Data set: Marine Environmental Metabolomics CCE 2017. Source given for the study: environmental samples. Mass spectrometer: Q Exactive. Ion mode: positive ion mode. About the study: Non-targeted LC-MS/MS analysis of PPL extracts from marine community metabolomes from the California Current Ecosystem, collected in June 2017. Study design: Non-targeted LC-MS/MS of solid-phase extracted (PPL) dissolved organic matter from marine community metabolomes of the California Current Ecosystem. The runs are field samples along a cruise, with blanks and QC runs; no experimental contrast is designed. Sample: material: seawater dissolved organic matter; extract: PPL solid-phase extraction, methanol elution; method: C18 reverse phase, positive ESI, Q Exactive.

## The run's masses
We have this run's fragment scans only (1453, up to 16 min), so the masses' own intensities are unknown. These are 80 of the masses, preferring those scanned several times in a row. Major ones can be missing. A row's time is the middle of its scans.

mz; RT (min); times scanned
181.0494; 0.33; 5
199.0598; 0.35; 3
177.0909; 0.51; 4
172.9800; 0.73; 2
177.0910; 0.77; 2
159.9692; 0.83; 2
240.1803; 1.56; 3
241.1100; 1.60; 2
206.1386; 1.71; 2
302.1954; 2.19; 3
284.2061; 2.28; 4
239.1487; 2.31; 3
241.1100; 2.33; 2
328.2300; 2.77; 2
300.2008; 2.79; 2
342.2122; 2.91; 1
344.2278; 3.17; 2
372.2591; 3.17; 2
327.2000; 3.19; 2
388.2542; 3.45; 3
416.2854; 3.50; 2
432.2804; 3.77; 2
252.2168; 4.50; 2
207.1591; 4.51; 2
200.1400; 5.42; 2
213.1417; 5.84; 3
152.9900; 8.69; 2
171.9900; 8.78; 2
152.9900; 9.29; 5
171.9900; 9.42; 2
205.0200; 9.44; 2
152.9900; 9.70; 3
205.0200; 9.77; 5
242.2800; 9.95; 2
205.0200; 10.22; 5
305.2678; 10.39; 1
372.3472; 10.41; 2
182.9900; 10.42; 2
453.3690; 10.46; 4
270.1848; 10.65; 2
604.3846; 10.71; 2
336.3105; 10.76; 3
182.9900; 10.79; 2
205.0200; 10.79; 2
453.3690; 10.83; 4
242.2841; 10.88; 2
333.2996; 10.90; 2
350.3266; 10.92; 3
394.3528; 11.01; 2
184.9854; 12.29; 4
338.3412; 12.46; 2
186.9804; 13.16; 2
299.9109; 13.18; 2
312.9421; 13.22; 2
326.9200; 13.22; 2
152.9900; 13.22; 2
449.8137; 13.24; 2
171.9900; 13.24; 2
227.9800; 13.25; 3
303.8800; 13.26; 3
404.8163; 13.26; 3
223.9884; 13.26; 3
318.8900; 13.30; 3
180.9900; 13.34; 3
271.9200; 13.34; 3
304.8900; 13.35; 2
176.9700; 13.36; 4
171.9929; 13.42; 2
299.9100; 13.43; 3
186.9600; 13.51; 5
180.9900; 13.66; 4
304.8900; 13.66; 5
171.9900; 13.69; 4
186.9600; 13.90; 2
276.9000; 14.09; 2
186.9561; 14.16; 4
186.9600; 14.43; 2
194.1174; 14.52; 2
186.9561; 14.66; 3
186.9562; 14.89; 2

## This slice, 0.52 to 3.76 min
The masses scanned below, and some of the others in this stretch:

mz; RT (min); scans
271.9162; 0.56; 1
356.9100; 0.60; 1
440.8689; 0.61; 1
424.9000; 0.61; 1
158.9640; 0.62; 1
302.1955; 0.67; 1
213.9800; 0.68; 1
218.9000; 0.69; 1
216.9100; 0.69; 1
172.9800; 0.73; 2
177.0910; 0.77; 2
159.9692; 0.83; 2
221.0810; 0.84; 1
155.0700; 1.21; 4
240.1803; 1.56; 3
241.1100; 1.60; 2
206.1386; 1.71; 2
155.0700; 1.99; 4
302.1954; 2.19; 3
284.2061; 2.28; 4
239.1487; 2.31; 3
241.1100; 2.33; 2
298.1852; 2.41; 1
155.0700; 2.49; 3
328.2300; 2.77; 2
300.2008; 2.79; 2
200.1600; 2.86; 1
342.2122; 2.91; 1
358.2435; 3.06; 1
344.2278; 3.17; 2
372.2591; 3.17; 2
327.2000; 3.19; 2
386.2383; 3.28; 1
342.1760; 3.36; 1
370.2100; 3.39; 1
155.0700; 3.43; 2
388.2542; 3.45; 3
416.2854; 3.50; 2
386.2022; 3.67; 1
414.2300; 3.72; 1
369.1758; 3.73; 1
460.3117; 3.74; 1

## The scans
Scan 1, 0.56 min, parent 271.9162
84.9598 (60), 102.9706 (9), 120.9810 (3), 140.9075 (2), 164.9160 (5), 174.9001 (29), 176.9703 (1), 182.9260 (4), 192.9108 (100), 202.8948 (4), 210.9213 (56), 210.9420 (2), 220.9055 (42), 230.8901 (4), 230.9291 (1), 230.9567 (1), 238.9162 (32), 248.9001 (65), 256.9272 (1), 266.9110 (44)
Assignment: Reads as inorganic or metal-containing ion.

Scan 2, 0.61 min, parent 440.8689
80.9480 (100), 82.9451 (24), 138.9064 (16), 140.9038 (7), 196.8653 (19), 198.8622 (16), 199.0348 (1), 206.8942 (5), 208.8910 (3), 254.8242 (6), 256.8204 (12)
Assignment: Reads as inorganic or metal-containing ion.

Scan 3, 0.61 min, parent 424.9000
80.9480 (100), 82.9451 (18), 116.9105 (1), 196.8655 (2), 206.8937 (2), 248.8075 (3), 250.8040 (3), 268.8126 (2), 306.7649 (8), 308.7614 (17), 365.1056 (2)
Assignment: Reads as inorganic or metal-containing ion.

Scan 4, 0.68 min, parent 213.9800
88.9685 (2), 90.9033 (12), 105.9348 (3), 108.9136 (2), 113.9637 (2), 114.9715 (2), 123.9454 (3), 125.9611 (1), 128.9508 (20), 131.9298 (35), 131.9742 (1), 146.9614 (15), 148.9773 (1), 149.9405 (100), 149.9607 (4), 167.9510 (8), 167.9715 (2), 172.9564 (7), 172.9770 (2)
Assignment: Reads as inorganic or metal-containing ion.

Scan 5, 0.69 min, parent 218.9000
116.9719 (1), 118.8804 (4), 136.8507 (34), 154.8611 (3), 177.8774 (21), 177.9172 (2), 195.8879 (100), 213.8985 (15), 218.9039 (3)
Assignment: Reads as inorganic or metal-containing ion.

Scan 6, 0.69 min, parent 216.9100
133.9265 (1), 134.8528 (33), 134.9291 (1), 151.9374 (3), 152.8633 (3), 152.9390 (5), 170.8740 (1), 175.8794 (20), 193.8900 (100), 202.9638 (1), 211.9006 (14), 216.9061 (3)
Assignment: Reads as inorganic or metal-containing ion.

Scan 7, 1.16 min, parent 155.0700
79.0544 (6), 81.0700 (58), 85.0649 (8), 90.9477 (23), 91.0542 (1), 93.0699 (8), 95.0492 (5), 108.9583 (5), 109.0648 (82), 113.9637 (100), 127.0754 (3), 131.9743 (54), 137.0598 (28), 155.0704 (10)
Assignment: Ion formula C8H11O3+; adduct and structure open.

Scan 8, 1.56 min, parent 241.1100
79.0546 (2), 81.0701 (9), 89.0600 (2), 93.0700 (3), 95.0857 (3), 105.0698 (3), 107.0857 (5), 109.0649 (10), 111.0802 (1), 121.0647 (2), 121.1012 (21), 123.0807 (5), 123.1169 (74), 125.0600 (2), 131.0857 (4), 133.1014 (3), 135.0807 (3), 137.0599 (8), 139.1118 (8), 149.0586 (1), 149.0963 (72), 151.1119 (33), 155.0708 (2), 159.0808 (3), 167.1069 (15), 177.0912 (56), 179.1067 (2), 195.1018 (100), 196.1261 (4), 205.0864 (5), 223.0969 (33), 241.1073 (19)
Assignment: Unassigned.

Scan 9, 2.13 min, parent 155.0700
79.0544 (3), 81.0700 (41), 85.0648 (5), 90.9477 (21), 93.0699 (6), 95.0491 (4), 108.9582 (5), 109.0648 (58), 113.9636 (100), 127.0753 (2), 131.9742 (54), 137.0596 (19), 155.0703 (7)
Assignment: Ion formula C8H11O3+; adduct and structure open. Much of the strong signal is not assigned to this ion.

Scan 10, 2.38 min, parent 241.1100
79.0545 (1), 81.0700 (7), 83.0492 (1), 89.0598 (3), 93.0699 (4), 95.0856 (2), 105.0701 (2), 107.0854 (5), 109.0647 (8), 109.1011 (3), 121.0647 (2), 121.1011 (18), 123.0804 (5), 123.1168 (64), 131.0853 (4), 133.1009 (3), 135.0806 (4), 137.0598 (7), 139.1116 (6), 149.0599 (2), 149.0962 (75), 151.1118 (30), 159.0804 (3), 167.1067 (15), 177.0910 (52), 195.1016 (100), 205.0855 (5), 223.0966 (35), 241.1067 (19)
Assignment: No annotation.

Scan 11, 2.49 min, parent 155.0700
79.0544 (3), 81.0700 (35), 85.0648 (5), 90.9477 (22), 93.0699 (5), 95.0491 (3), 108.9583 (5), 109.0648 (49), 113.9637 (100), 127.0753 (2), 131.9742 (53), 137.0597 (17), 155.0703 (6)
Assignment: Ion formula C8H11O3+; adduct and structure open. Much of the strong signal is not assigned to this ion.

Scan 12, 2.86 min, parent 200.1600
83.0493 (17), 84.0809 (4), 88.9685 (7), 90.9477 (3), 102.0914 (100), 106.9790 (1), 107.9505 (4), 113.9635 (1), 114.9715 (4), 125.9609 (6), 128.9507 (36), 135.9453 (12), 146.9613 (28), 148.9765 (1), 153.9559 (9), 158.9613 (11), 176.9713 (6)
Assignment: No confident match or formula.

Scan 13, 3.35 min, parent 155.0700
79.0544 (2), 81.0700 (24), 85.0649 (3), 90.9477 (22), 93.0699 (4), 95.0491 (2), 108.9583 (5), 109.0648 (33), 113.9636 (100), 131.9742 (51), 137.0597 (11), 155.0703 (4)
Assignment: Ion formula C8H11O3+; adduct and structure open. Much of the strong signal is not assigned to this ion.

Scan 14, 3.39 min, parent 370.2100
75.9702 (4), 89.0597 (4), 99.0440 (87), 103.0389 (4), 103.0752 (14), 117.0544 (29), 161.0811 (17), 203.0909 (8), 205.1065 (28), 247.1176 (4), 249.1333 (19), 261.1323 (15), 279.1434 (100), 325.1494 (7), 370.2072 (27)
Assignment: Unknown.

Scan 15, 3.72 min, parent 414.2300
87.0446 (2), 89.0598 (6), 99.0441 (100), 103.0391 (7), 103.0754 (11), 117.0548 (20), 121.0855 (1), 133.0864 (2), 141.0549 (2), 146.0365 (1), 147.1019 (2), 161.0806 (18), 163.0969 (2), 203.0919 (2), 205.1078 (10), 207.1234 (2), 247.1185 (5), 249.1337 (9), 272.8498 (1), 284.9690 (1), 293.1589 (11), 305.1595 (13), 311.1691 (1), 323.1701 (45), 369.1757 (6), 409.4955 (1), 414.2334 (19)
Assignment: Tentative formulas, best first: C21H36NO5S+ 0.22.

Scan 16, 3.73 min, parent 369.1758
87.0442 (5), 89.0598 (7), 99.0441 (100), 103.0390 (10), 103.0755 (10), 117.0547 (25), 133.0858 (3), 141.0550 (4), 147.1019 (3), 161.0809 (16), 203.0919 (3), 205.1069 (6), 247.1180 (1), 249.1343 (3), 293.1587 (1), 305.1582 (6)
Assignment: Ion formula probably C15H29O10+.
Annotated peaks: 87.0442: C4H7O2+; 89.0598: C4H9O2+; 99.0441: C5H7O2+; 103.0390: C4H7O3+; 103.0755: C5H11O2+; 117.0547: C5H9O3+; 161.0809: C7H13O4+; 205.1069: C9H17O5+

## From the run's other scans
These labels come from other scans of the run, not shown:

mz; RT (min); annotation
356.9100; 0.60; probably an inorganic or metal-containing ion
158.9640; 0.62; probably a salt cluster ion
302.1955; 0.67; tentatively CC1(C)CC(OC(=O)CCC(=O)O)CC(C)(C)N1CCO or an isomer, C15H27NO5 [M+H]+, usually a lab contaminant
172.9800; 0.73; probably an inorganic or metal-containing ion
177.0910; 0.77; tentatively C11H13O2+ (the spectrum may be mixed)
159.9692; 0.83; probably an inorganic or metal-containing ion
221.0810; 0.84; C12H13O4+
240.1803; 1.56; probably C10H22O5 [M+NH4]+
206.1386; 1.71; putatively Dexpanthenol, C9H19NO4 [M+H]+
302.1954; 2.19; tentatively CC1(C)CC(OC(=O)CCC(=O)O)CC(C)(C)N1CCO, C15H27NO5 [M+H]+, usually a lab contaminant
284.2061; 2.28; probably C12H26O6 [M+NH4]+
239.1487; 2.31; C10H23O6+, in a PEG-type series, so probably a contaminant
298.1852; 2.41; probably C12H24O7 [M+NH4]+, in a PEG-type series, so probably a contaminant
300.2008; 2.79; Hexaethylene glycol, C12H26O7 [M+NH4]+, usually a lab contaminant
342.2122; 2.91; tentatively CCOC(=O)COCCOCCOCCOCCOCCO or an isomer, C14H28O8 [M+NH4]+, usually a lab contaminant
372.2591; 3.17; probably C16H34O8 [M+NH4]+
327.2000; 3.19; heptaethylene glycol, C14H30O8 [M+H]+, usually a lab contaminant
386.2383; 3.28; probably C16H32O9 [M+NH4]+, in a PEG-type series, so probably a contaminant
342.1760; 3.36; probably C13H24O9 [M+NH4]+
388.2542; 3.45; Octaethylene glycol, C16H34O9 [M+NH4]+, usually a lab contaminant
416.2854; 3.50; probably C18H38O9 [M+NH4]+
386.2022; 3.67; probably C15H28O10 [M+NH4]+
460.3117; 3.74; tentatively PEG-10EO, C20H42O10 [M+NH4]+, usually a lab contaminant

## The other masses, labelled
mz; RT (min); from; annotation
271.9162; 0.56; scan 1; probably an inorganic or metal-containing ion
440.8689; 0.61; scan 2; probably an inorganic or metal-containing ion
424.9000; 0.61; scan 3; probably an inorganic or metal-containing ion
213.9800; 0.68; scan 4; probably an inorganic or metal-containing ion
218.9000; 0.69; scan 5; probably an inorganic or metal-containing ion
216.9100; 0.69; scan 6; probably an inorganic or metal-containing ion
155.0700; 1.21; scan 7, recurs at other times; probably C8H11O3+ (perhaps background, or a peak's tail)
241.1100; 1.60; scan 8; unknown
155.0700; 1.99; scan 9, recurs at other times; probably C8H11O3+ (the spectrum may be mixed) (perhaps background, or a peak's tail)
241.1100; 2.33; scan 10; unknown
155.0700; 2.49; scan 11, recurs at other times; probably C8H11O3+ (the spectrum may be mixed) (perhaps background, or a peak's tail)
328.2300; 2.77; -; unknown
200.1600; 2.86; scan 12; unknown
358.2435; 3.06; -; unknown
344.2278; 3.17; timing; probably [M+NH4]+ of the molecule that gives 327.2000 (heptaethylene glycol), usually a lab contaminant
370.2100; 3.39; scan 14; unknown
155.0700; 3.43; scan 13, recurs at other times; probably C8H11O3+ (the spectrum may be mixed) (perhaps background, or a peak's tail)
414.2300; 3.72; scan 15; unknown
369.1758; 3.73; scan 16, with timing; probably [M+H]+ of the molecule that gives 386.2022 (C15H28O10)

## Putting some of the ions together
- At 3.19 min, 2 masses probably come from one molecule, heptaethylene glycol (C14H30O8), usually a lab contaminant: 327.2000 [M+H]+ and 344.2278 [M+NH4]+.
- At 3.67 min, 2 masses probably come from one molecule, C15H28O10: 386.2022 [M+NH4]+ and 369.1758 [M+H]+.